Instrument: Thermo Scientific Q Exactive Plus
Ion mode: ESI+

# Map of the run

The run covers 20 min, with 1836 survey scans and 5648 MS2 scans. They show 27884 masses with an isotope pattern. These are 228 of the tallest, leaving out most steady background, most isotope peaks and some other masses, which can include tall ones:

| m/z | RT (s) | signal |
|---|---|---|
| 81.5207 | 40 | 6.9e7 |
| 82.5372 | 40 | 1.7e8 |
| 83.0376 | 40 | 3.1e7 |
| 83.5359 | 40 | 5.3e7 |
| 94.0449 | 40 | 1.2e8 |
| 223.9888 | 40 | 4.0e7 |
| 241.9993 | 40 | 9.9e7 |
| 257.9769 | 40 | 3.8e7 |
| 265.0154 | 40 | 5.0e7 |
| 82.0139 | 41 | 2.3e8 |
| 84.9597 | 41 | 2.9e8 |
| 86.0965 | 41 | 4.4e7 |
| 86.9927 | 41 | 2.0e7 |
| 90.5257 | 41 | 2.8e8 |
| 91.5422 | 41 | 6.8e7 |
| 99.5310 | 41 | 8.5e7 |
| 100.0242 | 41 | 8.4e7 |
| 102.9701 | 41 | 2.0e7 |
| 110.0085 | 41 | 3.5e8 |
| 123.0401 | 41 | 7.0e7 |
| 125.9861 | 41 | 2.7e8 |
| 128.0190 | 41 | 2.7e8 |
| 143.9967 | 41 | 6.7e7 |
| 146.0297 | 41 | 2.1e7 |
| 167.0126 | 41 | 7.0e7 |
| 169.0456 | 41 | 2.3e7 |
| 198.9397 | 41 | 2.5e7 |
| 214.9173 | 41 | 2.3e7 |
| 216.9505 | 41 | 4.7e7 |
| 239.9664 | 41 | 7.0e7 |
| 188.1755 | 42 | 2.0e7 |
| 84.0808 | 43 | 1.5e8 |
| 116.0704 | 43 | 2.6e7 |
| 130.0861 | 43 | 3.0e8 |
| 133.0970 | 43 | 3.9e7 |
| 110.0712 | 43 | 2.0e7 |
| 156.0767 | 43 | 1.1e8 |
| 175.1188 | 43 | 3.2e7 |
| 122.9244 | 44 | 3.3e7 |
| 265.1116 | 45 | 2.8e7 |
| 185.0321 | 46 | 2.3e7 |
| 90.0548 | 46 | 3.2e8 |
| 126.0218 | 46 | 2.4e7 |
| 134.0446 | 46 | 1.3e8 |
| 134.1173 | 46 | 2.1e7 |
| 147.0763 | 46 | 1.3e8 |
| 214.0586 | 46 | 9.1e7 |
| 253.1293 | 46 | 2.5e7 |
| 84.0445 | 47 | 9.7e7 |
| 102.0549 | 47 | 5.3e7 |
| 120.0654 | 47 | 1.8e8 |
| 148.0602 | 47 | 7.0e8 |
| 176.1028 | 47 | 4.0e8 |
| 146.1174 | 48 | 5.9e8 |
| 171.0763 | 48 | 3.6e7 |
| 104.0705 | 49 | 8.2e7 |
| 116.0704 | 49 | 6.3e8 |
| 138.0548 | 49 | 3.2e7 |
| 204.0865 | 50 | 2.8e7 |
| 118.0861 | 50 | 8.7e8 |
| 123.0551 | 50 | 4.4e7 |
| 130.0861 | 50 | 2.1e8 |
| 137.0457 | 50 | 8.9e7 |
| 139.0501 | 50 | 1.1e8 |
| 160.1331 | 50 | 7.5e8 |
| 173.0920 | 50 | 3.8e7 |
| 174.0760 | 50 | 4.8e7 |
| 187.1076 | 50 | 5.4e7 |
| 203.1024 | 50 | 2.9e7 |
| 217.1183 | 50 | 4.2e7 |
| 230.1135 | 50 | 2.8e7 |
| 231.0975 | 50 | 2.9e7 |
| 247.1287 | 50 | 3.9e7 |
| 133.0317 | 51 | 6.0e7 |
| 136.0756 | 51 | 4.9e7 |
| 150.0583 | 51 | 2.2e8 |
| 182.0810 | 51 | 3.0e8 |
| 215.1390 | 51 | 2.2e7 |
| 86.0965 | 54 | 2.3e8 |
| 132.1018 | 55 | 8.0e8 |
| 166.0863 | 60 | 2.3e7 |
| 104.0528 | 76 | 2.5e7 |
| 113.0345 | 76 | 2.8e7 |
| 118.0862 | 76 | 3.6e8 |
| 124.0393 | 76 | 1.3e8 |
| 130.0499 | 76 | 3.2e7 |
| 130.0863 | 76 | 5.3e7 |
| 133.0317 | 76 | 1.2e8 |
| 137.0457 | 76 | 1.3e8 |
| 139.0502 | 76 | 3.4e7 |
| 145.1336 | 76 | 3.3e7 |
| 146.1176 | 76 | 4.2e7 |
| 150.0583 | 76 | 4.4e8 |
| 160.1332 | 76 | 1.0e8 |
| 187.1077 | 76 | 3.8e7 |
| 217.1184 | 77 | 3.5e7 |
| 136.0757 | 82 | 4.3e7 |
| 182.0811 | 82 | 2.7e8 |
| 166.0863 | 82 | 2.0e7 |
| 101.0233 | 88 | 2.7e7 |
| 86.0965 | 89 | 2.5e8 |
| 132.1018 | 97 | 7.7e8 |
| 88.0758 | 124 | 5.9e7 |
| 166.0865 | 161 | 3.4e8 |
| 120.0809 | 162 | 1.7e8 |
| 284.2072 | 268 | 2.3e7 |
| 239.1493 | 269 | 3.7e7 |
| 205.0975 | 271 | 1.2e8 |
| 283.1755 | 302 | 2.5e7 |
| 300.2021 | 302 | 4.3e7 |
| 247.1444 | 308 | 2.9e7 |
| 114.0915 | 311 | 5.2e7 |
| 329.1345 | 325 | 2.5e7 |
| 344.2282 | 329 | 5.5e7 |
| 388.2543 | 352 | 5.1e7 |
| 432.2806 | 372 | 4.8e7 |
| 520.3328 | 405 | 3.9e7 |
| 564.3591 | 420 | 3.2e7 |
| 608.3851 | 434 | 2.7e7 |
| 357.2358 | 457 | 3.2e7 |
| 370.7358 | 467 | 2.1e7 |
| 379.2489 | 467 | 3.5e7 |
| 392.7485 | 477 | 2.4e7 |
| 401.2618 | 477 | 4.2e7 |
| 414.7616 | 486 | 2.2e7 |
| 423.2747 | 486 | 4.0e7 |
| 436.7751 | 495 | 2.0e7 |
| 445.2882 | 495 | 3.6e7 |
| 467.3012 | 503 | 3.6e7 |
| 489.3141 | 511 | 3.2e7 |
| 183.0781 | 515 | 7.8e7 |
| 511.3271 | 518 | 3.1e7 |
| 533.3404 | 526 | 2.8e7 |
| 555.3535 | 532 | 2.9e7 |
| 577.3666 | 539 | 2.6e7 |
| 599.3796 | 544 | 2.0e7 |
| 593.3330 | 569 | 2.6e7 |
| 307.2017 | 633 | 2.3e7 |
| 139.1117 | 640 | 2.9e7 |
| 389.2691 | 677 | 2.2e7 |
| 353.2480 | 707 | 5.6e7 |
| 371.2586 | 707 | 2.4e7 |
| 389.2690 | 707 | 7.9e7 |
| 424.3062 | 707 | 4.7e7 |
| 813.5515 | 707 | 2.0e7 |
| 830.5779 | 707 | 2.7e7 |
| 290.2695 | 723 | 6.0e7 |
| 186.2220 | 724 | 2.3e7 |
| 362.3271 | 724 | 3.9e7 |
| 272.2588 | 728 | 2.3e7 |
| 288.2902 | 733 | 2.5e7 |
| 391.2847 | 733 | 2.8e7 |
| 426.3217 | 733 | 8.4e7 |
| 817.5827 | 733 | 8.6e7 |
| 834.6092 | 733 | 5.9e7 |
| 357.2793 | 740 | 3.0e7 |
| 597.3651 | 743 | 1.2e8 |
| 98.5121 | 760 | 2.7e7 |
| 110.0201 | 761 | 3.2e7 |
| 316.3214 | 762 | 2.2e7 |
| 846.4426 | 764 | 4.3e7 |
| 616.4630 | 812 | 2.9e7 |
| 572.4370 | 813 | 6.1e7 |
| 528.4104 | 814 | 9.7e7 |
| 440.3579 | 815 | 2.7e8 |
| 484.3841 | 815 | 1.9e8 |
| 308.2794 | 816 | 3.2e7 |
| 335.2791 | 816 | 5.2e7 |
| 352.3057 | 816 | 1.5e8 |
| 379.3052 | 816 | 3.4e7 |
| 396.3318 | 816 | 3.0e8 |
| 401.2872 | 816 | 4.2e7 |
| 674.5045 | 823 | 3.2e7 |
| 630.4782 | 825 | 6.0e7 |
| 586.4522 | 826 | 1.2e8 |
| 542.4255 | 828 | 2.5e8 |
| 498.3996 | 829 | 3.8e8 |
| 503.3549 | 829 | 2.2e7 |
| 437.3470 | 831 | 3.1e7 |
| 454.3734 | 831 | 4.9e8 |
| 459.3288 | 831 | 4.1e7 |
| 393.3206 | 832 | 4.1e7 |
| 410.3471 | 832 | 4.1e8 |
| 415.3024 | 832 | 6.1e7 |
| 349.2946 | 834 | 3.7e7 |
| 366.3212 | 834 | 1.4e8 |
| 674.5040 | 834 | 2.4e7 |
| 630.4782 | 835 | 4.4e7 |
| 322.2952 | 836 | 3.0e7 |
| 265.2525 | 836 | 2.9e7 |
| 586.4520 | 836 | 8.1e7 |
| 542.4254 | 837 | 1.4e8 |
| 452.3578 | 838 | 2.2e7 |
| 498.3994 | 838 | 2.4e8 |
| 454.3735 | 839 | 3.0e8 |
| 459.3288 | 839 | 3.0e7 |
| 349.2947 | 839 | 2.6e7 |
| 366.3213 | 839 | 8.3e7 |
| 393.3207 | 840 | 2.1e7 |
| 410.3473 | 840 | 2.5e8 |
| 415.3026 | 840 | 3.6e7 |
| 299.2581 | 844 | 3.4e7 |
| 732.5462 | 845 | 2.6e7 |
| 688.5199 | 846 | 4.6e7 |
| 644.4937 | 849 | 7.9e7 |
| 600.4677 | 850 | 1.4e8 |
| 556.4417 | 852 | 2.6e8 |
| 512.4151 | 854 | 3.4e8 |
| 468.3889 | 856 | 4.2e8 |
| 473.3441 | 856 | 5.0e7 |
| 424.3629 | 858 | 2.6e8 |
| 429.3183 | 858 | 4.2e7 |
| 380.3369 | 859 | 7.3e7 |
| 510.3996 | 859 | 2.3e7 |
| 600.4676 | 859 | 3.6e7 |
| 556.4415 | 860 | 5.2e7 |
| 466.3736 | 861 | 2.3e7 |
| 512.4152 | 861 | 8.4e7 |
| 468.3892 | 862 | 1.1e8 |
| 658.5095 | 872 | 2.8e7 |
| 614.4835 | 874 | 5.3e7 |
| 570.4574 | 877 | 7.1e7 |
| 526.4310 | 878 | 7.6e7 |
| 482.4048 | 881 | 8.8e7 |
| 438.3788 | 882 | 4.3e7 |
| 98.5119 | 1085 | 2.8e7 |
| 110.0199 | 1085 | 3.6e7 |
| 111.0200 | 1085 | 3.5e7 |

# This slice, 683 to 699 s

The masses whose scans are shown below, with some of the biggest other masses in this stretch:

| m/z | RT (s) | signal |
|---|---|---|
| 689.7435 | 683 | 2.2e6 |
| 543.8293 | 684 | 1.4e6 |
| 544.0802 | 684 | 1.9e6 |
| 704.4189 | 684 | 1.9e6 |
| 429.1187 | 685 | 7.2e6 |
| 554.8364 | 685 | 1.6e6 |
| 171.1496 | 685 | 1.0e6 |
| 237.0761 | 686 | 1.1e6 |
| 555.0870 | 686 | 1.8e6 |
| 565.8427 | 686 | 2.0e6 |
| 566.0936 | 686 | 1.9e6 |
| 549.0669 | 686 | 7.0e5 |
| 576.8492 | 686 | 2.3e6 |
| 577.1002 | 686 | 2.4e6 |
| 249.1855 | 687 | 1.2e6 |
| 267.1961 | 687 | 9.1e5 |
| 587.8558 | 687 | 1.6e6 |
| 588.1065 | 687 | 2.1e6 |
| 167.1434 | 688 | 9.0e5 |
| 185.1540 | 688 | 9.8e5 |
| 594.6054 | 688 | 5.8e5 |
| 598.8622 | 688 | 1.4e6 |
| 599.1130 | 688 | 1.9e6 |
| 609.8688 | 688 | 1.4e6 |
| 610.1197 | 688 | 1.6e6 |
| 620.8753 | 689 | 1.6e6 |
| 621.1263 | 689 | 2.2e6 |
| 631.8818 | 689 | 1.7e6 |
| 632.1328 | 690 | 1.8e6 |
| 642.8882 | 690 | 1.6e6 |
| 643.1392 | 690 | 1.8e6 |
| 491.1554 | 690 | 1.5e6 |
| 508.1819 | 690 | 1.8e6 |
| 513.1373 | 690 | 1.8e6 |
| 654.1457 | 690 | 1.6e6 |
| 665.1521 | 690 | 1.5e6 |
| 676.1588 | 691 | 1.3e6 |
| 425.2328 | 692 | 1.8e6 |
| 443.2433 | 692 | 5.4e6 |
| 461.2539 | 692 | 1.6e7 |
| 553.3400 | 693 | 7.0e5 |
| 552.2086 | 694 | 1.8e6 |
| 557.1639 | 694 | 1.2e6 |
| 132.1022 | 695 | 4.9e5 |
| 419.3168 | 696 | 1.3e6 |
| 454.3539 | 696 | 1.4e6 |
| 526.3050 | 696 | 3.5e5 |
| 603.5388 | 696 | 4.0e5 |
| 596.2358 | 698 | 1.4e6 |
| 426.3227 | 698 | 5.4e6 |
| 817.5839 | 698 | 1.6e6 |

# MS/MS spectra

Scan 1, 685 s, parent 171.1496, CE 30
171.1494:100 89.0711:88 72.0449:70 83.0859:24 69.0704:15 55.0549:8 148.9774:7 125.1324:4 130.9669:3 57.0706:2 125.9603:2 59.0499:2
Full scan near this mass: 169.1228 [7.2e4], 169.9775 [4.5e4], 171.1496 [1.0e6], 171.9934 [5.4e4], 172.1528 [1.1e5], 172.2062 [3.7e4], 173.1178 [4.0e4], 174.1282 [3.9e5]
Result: Ion C9H19N2O+, likely [M+H]+ of C9H18N2O; structure open. Confidence 0.89.
Peak formulas, by exact mass: 55.0549 = C4H7+ (C5H12N2O lost); 69.0704 = C5H9+ (C4H10N2O lost); 72.0449 = C3H6NO+ (C6H13N lost); 83.0859 = C6H11+ (C3H8N2O lost); 89.0711 = C3H9N2O+ (C6H10 lost); 171.1494 = C9H19N2O+ (precursor)
Ranked candidates for C9H18N2O [M+H]+: 3-Cyclohexyl-1,1-dimethylurea, CN(C)C(=O)NC1CCCCC1 0.28; not listed 0.72

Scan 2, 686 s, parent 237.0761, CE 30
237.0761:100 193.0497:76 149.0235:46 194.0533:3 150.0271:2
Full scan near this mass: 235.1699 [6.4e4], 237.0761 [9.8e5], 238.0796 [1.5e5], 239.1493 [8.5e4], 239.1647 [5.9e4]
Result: Ion C12H13O5+, likely [M+H]+ of C12H12O5; structure open. Confidence 0.87.
Peak formulas, by exact mass: 149.0235 = C8H5O3+ (C4H8O2 lost); 193.0497 = C10H9O4+ (C2H4O lost); 237.0761 = C12H13O5+ (precursor)
Ranked candidates: O=C1OCCOCCOC(=O)c2cccc1c2 as [M+H]+ 0.13; O=C1OCCOCCOC(=O)c2ccc1cc2 as [M+H]+ 0.12; O=C1OCCOCCOC(=O)c2ccccc21 as [M+H]+ 0.08; Bis(2-Hydroxyethyl) terephthalate, O=C(OCCO)c1ccc(C(=O)OCCO)cc1 as [M+H-H2O]+ 0.06; not listed 0.61

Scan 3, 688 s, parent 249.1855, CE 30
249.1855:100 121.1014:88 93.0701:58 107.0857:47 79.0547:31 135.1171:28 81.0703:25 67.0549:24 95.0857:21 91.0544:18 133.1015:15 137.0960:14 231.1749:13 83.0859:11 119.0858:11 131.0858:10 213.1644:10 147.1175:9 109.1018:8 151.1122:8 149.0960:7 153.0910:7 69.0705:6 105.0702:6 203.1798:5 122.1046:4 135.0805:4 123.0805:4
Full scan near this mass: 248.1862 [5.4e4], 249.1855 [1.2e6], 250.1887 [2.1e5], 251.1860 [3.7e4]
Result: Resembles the [M+H-H2O]+ spectrum of FA 18:3;O (m/z 277.2162); the precursor differs by -C2H4. Ion formula C16H25O2+. Treat the relationship as a lead only.
Peak formulas, by exact mass: 67.0549 = C5H7+ (C11H18O2 lost); 69.0705 = C5H9+ (C11H16O2 lost); 79.0547 = C6H7+ (C10H18O2 lost); 81.0703 = C6H9+ (C10H16O2 lost); 83.0859 = C6H11+ (C10H14O2 lost); 91.0544 = C7H7+ (C9H18O2 lost); 93.0701 = C7H9+ (C9H16O2 lost); 95.0857 = C7H11+ (C9H14O2 lost); 105.0702 = C8H9+ (C8H16O2 lost); 107.0857 = C8H11+ (C8H14O2 lost); 109.1018 = C8H13+ (C8H12O2 lost); 119.0858 = C9H11+ (C7H14O2 lost); 121.1014 = C9H13+ (C7H12O2 lost); 131.0858 = C10H11+ (C6H14O2 lost); 133.1015 = C10H13+ (C6H12O2 lost); 135.1171 = C10H15+ (C6H10O2 lost); 137.0960 = C9H13O+ (C7H12O lost); 147.1175 = C11H15+ (C5H10O2 lost); 149.0960 = C10H13O+ (C6H12O lost); 213.1644 = C16H21+ (2 H2O lost); 231.1749 = C16H23O+ (H2O lost); 249.1855 = C16H25O2+ (precursor)

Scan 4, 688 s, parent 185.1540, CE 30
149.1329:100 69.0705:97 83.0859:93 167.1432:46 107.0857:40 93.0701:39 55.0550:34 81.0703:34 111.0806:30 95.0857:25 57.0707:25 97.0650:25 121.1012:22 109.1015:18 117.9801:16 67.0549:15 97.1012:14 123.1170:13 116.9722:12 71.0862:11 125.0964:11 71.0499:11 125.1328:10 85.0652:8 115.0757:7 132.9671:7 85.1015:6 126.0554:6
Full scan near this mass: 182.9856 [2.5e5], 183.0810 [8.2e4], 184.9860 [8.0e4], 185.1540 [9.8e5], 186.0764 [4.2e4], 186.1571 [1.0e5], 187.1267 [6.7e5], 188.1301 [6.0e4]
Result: [M+H]+ of C11H20O2; probably delta-Undecalactone, CCCCCCC1CCCC(=O)O1 or a near isomer. Confidence 0.80.
Peak formulas, by exact mass: 55.0550 = C4H7+ (C7H14O2 lost); 57.0707 = C4H9+ (C7H12O2 lost); 67.0549 = C5H7+ (C6H14O2 lost); 69.0705 = C5H9+ (C6H12O2 lost); 71.0499 = C4H7O+ (C7H14O lost); 71.0862 = C5H11+ (C6H10O2 lost); 81.0703 = C6H9+ (C5H12O2 lost); 83.0859 = C6H11+ (C5H10O2 lost); 85.0652 = C5H9O+ (C6H12O lost); 85.1015 = C6H13+ (C5H8O2 lost); 93.0701 = C7H9+; 95.0857 = C7H11+ (C4H10O2 lost); 97.0650 = C6H9O+ (C5H12O lost); 97.1012 = C7H13+ (C4H8O2 lost); 107.0857 = C8H11+; 109.1015 = C8H13+ (C3H8O2 lost); 111.0806 = C7H11O+ (C4H10O lost); 115.0757 = C6H11O2+ (C5H10 lost); 121.1012 = C9H13+; 123.1170 = C9H15+ (C2H6O2 lost); 125.0964 = C8H13O+ (C3H8O lost); 125.1328 = C9H17+ (C2H4O2 lost); 149.1329 = C11H17+ (2 H2O lost); 167.1432 = C11H19O+ (H2O lost)
Ranked candidates: delta-Undecalactone, CCCCCCC1CCCC(=O)O1 as [M+H]+ 0.23; 11-hydroxyundecanoic acid, O=C(O)CCCCCCCCCCO as [M+H-H2O]+ 0.06; CCCCCCC1(C)CCC(=O)O1 as [M+H]+ 0.04; not listed 0.67

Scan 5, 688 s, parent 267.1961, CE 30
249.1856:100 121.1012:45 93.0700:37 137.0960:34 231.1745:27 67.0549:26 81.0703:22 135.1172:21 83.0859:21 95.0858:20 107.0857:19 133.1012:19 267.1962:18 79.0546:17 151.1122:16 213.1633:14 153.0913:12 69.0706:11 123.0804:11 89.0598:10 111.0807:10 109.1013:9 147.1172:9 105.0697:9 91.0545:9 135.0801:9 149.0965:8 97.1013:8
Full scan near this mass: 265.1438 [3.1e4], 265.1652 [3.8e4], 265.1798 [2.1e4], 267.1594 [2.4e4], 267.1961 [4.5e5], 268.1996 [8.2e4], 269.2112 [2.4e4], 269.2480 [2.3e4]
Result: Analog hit: FA 18:2;O3 | [M+H-2H2O]+ | delta -26.0157 | -C2H2. That gives C16H27O3+. Treat the relationship as a lead only.
Peak formulas, by exact mass: 67.0549 = C5H7+; 69.0706 = C5H9+ (C11H18O3 lost); 79.0546 = C6H7+ (C10H20O3 lost); 81.0703 = C6H9+ (C10H18O3 lost); 83.0859 = C6H11+ (C10H16O3 lost); 91.0545 = C7H7+ (C9H20O3 lost); 93.0700 = C7H9+ (C9H18O3 lost); 95.0858 = C7H11+ (C9H16O3 lost); 97.1013 = C7H13+ (C9H14O3 lost); 105.0697 = C8H9+ (C8H18O3 lost); 107.0857 = C8H11+ (C8H16O3 lost); 109.1013 = C8H13+ (C8H14O3 lost); 111.0807 = C7H11O+ (C9H16O2 lost); 121.1012 = C9H13+ (C7H14O3 lost); 123.0804 = C8H11O+ (C8H16O2 lost); 133.1012 = C10H13+ (C6H14O3 lost); 135.0801 = C9H11O+ (C7H16O2 lost); 135.1172 = C10H15+ (C6H12O3 lost); 137.0960 = C9H13O+ (C7H14O2 lost); 147.1172 = C11H15+ (C5H12O3 lost); 149.0965 = C10H13O+ (C6H14O2 lost); 151.1122 = C10H15O+ (C6H12O2 lost); 213.1633 = C16H21+ (3 H2O lost); 231.1745 = C16H23O+ (2 H2O lost); 249.1856 = C16H25O2+ (H2O lost); 267.1962 = C16H27O3+ (precursor)

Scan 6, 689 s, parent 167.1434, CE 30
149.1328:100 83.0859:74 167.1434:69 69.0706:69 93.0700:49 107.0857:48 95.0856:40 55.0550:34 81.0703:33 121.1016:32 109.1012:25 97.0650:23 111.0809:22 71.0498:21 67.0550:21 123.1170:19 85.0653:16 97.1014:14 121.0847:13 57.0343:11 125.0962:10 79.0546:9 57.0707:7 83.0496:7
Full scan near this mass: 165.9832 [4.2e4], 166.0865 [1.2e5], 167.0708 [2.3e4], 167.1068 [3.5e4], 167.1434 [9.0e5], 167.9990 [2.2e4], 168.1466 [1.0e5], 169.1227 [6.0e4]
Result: Elutes with scan 4, and together they fit one molecule, C11H20O2, as [M+H]+ there and [M+H-H2O]+ here. The ion is then C11H19O+.
Peak formulas, by exact mass: 55.0550 = C4H7+ (C7H12O lost); 57.0343 = C3H5O+ (C8H14 lost); 57.0707 = C4H9+ (C7H10O lost); 67.0550 = C5H7+ (C6H12O lost); 69.0706 = C5H9+ (C6H10O lost); 71.0498 = C4H7O+ (C7H12 lost); 79.0546 = C6H7+ (C5H12O lost); 81.0703 = C6H9+ (C5H10O lost); 83.0496 = C5H7O+ (C6H12 lost); 83.0859 = C6H11+ (C5H8O lost); 85.0653 = C5H9O+ (C6H10 lost); 93.0700 = C7H9+ (C4H10O lost); 95.0856 = C7H11+ (C4H8O lost); 97.0650 = C6H9O+ (C5H10 lost); 97.1014 = C7H13+ (C4H6O lost); 107.0857 = C8H11+ (C3H8O lost); 109.1012 = C8H13+ (C3H6O lost); 111.0809 = C7H11O+ (C4H8 lost); 121.1016 = C9H13+ (C2H6O lost); 123.1170 = C9H15+ (C2H4O lost); 125.0962 = C8H13O+ (C3H6 lost); 149.1328 = C11H17+ (H2O lost); 167.1434 = C11H19O+ (precursor)

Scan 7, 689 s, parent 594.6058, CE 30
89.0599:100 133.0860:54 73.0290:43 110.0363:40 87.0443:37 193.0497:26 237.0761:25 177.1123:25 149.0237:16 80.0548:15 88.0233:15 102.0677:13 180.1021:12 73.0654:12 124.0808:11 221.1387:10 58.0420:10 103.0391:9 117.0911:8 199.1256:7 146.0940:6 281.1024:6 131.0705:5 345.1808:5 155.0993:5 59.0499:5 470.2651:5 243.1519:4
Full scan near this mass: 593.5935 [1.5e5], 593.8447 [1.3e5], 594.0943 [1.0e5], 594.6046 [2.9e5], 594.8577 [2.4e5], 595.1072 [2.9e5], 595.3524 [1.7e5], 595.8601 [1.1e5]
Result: By mass alone: 133.0860 C6H13O3+, 131.0705 C6H11O3+, 117.0911 C6H13O2+, 103.0391 C4H7O3+, 89.0599 C4H9O2+, 87.0443 C4H7O2+, 73.0654 C4H9O+, 73.0290 C3H5O2+. Possible markers: 133.0860 (polyethylene glycol unit), 89.0599 (polyethylene glycol unit). No confident formula. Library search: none. The spectrum may be mixed.

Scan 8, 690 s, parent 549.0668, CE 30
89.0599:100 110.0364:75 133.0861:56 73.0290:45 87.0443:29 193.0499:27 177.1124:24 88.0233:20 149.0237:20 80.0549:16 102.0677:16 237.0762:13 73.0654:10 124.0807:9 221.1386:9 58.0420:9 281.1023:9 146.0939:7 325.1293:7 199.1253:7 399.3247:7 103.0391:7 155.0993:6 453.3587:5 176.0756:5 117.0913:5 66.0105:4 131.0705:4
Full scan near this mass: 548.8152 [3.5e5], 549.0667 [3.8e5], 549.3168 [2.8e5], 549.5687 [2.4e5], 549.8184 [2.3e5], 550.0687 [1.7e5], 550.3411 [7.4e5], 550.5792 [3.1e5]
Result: Ranked ion formulas (unconfirmed): C27H17O13+ 0.83. Under C27H17O13+: fragment formulas: 149.0237 C8H5O3+, 73.0290 C3H5O2+. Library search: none. The spectrum may be mixed.

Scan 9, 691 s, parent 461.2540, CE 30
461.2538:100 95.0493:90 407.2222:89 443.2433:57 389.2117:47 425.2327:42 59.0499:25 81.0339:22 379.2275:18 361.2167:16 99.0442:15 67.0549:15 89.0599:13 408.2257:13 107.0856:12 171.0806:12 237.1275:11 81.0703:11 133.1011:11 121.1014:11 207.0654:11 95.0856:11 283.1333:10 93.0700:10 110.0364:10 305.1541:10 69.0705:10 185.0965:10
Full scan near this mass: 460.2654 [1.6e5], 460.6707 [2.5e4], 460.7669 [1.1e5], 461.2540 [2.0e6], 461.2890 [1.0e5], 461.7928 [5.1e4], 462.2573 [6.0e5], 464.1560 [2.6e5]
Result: The ion is C26H37O7+. Confidence 0.99.
Peak formulas, by exact mass: 59.0499 = C3H7O+; 67.0549 = C5H7+; 69.0705 = C5H9+; 81.0339 = C5H5O+; 81.0703 = C6H9+; 93.0700 = C7H9+; 95.0493 = C6H7O+; 95.0856 = C7H11+; 99.0442 = C5H7O2+; 107.0856 = C8H11+; 110.0364 = C6H6O2+•; 121.1014 = C9H13+; 133.1011 = C10H13+; 171.0806 = C12H11O+; 185.0965 = C13H13O+; 207.0654 = C11H11O4+; 237.1275 = C17H17O+; 283.1333 = C18H19O3+ (C8H18O4 lost); 361.2167 = C25H29O2+; 379.2275 = C25H31O3+; 389.2117 = C26H29O3+; 407.2222 = C26H31O4+ (3 H2O lost); 425.2327 = C26H33O5+ (2 H2O lost); 443.2433 = C26H35O6+ (H2O lost); 461.2538 = C26H37O7+ (precursor)

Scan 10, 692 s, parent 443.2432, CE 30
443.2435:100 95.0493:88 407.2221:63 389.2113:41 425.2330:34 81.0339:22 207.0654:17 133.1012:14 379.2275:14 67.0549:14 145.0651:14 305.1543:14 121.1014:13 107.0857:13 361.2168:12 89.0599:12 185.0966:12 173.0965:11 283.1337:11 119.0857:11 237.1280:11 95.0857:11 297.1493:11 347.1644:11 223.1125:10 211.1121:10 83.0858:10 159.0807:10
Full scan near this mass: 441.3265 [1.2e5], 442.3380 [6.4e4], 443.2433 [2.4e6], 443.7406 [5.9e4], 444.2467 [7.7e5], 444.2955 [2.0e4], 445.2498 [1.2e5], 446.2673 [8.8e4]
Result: Appears at about the same time as scan 9, and together they fit one molecule, C26H36O7, as [M+H]+ there and [M+H-H2O]+ here. That would make the ion C26H35O6+.
Peak formulas, by exact mass: 67.0549 = C5H7+; 81.0339 = C5H5O+; 83.0858 = C6H11+; 95.0493 = C6H7O+; 95.0857 = C7H11+; 107.0857 = C8H11+; 119.0857 = C9H11+; 121.1014 = C9H13+; 133.1012 = C10H13+; 145.0651 = C10H9O+; 159.0807 = C11H11O+; 173.0965 = C12H13O+; 185.0966 = C13H13O+; 207.0654 = C11H11O4+; 211.1121 = C15H15O+; 223.1125 = C16H15O+; 237.1280 = C17H17O+; 283.1337 = C18H19O3+ (C8H16O3 lost); 297.1493 = C19H21O3+ (C7H14O3 lost); 347.1644 = C23H23O3+; 361.2168 = C25H29O2+; 379.2275 = C25H31O3+ (CH2O2 + H2O lost); 389.2113 = C26H29O3+ (3 H2O lost); 407.2221 = C26H31O4+ (2 H2O lost); 425.2330 = C26H33O5+ (H2O lost); 443.2435 = C26H35O6+ (precursor)

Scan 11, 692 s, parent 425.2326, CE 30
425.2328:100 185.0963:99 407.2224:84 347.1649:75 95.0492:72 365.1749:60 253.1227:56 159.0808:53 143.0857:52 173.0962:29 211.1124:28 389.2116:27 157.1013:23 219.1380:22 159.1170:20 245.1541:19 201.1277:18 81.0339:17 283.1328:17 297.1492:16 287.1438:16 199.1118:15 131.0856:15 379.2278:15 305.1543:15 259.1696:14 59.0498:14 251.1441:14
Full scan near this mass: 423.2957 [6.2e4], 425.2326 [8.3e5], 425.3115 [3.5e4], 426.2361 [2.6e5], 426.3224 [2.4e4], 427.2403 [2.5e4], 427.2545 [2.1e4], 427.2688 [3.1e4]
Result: Comes out with scan 9, and the two masses fit one molecule, C26H36O7, as [M+H]+ there and [M+H-2H2O]+ here. So this ion is probably C26H33O5+.
Peak formulas, by exact mass: 59.0498 = C3H7O+; 81.0339 = C5H5O+; 95.0492 = C6H7O+; 131.0856 = C10H11+; 143.0857 = C11H11+; 157.1013 = C12H13+; 159.0808 = C11H11O+; 159.1170 = C12H15+; 173.0962 = C12H13O+; 185.0963 = C13H13O+; 199.1118 = C14H15O+; 201.1277 = C14H17O+; 211.1124 = C15H15O+; 219.1380 = C14H19O2+; 245.1541 = C16H21O2+ (C10H12O3 lost); 251.1441 = C18H19O+ (C8H14O4 lost); 253.1227 = C17H17O2+ (C9H16O3 lost); 259.1696 = C17H23O2+ (C9H10O3 lost); 283.1328 = C18H19O3+ (C8H14O2 lost); 297.1492 = C19H21O3+ (C7H12O2 lost); 305.1543 = C21H21O2+ (C5H12O3 lost); 347.1649 = C23H23O3+; 365.1749 = C23H25O4+ (C3H8O lost); 379.2278 = C25H31O3+ (CH2O2 lost); 389.2116 = C26H29O3+ (2 H2O lost); 407.2224 = C26H31O4+ (H2O lost); 425.2328 = C26H33O5+ (precursor)

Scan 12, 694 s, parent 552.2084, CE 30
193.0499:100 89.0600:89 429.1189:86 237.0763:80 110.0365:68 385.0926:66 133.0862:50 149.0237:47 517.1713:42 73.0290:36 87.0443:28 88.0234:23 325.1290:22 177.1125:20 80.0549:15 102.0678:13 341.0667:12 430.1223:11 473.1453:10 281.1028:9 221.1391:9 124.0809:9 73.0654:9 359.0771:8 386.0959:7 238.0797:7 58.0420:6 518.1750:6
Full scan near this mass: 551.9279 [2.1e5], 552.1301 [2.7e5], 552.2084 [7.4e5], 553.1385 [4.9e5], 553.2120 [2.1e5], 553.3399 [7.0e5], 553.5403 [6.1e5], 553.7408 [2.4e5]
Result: Ion C26H34NO12+, likely [M+NH4]+ of C26H30O12; structure open. Confidence 0.78. The spectrum may be mixed.
Peak formulas, by exact mass: 73.0290 = C3H5O2+; 73.0654 = C4H9O+; 87.0443 = C4H7O2+; 89.0600 = C4H9O2+; 110.0365 = C6H6O2+•; 133.0862 = C6H13O3+; 149.0237 = C8H5O3+; 177.1125 = C8H17O4+; 193.0499 = C10H9O4+; 221.1391 = C10H21O5+; 237.0763 = C12H13O5+; 281.1028 = C14H17O6+; 325.1290 = C16H21O7+; 359.0771 = C18H15O8+ (C8H19NO4 lost); 473.1453 = C24H25O10+; 517.1713 = C26H29O11+ (H2O + NH3 lost)

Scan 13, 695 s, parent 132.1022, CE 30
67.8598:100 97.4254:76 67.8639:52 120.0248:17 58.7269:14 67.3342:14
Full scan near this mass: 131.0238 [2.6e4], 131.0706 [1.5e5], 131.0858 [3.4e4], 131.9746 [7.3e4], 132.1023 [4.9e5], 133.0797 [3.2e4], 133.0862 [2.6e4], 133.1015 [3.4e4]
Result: The ion is C6H14NO2+. A better scan would help confirm this. Much of the strong signal is not assigned to this ion.

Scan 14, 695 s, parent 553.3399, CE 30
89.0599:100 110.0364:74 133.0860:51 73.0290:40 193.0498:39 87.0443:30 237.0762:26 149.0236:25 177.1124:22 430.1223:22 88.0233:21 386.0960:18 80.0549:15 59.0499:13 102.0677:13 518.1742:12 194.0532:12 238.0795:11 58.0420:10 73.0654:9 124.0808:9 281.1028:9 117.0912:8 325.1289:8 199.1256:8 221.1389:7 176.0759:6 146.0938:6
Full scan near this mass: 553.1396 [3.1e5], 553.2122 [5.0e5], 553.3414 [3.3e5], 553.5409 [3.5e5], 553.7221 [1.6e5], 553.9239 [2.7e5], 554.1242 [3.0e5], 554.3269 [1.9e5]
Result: By mass alone: 133.0860 C6H13O3+, 117.0912 C6H13O2+, 89.0599 C4H9O2+, 87.0443 C4H7O2+, 73.0654 C4H9O+, 73.0290 C3H5O2+, 59.0499 C3H7O+. Possible markers: 133.0860 (polyethylene glycol unit), 89.0599 (polyethylene glycol unit). Ranked ion formulas (unconfirmed): C29H50N2O6P+ 0.08. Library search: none. The spectrum may be mixed.

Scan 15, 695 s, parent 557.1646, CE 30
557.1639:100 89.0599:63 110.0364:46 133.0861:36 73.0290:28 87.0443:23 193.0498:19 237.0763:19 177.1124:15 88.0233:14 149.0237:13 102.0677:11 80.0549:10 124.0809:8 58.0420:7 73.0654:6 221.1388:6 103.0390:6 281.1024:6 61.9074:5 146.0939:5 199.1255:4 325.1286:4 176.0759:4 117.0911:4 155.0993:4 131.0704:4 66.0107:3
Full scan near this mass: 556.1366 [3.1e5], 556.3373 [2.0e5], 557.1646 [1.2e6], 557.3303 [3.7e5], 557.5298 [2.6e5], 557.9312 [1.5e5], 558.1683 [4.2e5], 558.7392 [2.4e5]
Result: Appears at about the same time as scan 12, and together they fit one molecule, C26H30O12, as [M+NH4]+ there and [M+Na]+ here. So this ion is probably C26H30NaO12+.
Peak formulas, by exact mass: 73.0290 = C3H5O2+; 73.0654 = C4H9O+; 87.0443 = C4H7O2+; 89.0599 = C4H9O2+; 103.0390 = C4H7O3+; 110.0364 = C6H6O2+•; 117.0911 = C6H13O2+; 131.0704 = C6H11O3+; 133.0861 = C6H13O3+; 149.0237 = C8H5O3+; 177.1124 = C8H17O4+; 193.0498 = C10H9O4+; 221.1388 = C10H21O5+; 237.0763 = C12H13O5+; 281.1024 = C14H17O6+; 325.1286 = C16H21O7+; 557.1639 = C26H30NaO12+ (precursor)

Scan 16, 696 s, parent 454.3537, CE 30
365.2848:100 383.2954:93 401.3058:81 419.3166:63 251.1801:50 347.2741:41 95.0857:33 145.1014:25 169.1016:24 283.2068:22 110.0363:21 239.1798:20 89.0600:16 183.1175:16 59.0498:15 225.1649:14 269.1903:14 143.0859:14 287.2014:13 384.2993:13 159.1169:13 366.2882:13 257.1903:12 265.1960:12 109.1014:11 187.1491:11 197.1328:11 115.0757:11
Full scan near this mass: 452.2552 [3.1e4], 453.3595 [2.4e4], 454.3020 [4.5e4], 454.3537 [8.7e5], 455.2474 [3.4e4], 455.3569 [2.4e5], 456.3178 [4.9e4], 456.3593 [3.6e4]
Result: Ion C26H48NO5+, likely [M+NH4]+ of C26H44O5; structure open. Confidence 0.78. Likely class: Steroids and steroid derivatives.
Peak formulas, by exact mass: 59.0498 = C3H7O+; 95.0857 = C7H11+; 109.1014 = C8H13+; 110.0363 = C6H6O2+•; 115.0757 = C6H11O2+; 143.0859 = C11H11+; 145.1014 = C11H13+; 159.1169 = C12H15+; 169.1016 = C13H13+; 183.1175 = C14H15+; 187.1491 = C14H19+; 197.1328 = C15H17+; 225.1649 = C17H21+; 239.1798 = C18H23+; 365.2848 = C26H37O+; 383.2954 = C26H39O2+; 401.3058 = C26H41O3+ (2 H2O + NH3 lost); 419.3166 = C26H43O4+ (H2O + NH3 lost)

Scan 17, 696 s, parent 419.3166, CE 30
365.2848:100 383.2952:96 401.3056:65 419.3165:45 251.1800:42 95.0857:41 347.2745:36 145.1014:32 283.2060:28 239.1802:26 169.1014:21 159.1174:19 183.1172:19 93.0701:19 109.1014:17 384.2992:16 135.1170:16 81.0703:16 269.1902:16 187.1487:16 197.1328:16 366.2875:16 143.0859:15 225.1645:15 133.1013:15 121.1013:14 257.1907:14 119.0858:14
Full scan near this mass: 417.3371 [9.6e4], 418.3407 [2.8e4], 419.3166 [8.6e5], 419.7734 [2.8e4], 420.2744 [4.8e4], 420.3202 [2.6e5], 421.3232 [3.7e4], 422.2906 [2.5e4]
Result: Appears at about the same time as scan 16, and together they fit one molecule, C26H44O5, as [M+NH4]+ there and [M+H-H2O]+ here. That would make the ion C26H43O4+.
Peak formulas, by exact mass: 93.0701 = C7H9+; 95.0857 = C7H11+; 109.1014 = C8H13+; 119.0858 = C9H11+; 121.1013 = C9H13+; 133.1013 = C10H13+; 135.1170 = C10H15+; 143.0859 = C11H11+; 145.1014 = C11H13+; 159.1174 = C12H15+; 169.1014 = C13H13+; 183.1172 = C14H15+; 187.1487 = C14H19+; 197.1328 = C15H17+; 225.1645 = C17H21+; 257.1907 = C18H25O+ (C8H18O3 lost); 347.2745 = C26H35+; 365.2848 = C26H37O+ (3 H2O lost); 383.2952 = C26H39O2+ (2 H2O lost); 419.3165 = C26H43O4+ (precursor)

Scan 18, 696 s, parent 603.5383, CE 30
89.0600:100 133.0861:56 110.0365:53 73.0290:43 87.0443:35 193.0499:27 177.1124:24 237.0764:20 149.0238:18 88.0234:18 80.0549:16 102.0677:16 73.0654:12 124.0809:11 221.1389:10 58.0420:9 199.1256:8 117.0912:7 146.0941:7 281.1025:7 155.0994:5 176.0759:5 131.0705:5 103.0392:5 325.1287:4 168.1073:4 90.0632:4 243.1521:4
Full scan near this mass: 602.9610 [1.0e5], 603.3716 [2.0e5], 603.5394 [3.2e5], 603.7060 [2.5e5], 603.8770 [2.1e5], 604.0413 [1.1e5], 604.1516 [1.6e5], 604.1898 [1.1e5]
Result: By mass alone: 133.0861 C6H13O3+, 131.0705 C6H11O3+, 117.0912 C6H13O2+, 103.0392 C4H7O3+, 89.0600 C4H9O2+, 87.0443 C4H7O2+, 73.0654 C4H9O+, 73.0290 C3H5O2+. Possible markers: 133.0861 (polyethylene glycol unit), 89.0600 (polyethylene glycol unit). No confident formula. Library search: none. The spectrum may be mixed.

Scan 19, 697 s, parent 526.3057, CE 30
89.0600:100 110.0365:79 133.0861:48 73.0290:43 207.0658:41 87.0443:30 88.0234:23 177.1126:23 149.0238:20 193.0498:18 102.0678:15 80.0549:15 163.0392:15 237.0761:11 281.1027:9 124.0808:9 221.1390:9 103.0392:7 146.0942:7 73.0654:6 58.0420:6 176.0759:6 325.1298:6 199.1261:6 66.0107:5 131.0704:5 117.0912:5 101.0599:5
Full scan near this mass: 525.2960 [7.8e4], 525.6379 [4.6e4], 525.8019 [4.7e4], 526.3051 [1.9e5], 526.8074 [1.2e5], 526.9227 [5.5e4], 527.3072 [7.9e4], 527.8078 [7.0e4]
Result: By mass alone: 133.0861 C6H13O3+, 103.0392 C4H7O3+, 89.0600 C4H9O2+, 87.0443 C4H7O2+, 73.0654 C4H9O+, 73.0290 C3H5O2+. Possible markers: 133.0861 (polyethylene glycol unit), 89.0600 (polyethylene glycol unit). No confident formula. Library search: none. The spectrum may be mixed.

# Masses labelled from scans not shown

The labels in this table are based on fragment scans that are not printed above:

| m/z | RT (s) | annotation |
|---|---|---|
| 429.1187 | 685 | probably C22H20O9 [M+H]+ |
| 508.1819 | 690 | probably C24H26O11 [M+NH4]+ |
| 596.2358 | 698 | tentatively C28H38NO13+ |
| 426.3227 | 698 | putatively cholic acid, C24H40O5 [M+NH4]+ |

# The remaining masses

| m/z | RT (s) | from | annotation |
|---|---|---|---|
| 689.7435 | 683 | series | likely an ethoxylated polymer, in a series with steps of C2H4O |
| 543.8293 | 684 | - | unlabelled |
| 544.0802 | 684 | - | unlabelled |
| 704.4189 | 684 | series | likely an ethoxylated polymer, in a series with steps of C2H4O |
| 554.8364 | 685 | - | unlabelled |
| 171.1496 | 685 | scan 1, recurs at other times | probably C9H18N2O [M+H]+ (perhaps background, or a peak's tail) |
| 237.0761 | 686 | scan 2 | probably C12H12O5 [M+H]+ |
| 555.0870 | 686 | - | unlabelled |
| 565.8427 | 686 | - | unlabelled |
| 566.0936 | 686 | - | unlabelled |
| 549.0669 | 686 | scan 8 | unlabelled |
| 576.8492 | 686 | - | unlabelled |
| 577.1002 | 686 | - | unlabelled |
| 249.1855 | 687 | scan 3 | C16H25O2+ |
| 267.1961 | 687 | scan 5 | C16H27O3+ |
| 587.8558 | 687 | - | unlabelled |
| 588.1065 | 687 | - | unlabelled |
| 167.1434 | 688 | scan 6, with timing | probably [M+H-H2O]+ of the molecule that gives 185.1540 (likely delta-Undecalactone or an isomer) |
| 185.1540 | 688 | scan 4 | likely delta-Undecalactone or an isomer, C11H20O2 [M+H]+ |
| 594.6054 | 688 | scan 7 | unlabelled |
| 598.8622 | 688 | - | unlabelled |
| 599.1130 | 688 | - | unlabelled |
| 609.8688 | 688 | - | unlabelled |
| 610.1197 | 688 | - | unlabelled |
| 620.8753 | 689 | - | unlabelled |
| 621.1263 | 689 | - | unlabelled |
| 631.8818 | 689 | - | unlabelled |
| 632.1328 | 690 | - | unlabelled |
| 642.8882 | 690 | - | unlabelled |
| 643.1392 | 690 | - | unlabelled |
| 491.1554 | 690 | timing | probably [M+H]+ of the molecule that gives 508.1819 (C24H26O11) |
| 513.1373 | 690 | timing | probably [M+Na]+ of the molecule that gives 508.1819 (C24H26O11) |
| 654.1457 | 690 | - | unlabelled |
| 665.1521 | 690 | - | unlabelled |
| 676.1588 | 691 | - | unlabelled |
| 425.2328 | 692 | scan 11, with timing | probably [M+H-2H2O]+ of the molecule that gives 461.2539 (C26H36O7) |
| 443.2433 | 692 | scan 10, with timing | probably [M+H-H2O]+ of the molecule that gives 461.2539 (C26H36O7) |
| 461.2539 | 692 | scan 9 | C26H37O7+, which with 443.2433 and 425.2328 fits [M+H]+ of C26H36O7 |
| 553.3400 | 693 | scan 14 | unlabelled |
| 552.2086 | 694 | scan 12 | probably C26H30O12 [M+NH4]+ (the spectrum may be mixed) |
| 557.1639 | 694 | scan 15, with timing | probably [M+Na]+ of the molecule that gives 552.2086 (C26H30O12) |
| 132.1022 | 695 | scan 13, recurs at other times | probably C6H14NO2+ (the spectrum may be mixed) (perhaps background, or a peak's tail) |
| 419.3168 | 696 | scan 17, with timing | probably [M+H-H2O]+ of the molecule that gives 454.3539 (C26H44O5) |
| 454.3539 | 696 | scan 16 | probably C26H44O5 [M+NH4]+ |
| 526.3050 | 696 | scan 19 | unlabelled |
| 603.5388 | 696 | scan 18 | unlabelled |
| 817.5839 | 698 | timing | probably [2M+H]+ of the molecule that gives 426.3227 (putatively cholic acid) |

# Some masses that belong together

- At 688 s, 2 masses probably come from one molecule, likely delta-Undecalactone or an isomer (C11H20O2): 185.1540 [M+H]+ and 167.1434 [M+H-H2O]+.
- At 690 s, 3 masses probably come from one molecule, C24H26O11: 508.1819 [M+NH4]+, 491.1554 [M+H]+ and 513.1373 [M+Na]+.
- At 692 s, 3 masses probably come from one molecule, C26H36O7: 461.2539 [M+H]+, 443.2433 [M+H-H2O]+ and 425.2328 [M+H-2H2O]+.
- At 694 s, 2 masses probably come from one molecule, C26H30O12: 552.2086 [M+NH4]+ and 557.1639 [M+Na]+.
- At 696 s, 2 masses probably come from one molecule, C26H44O5: 454.3539 [M+NH4]+ and 419.3168 [M+H-H2O]+.
- At 698 s, 2 masses probably come from one molecule, putatively cholic acid (C24H40O5): 426.3227 [M+NH4]+ and 817.5839 [2M+H]+.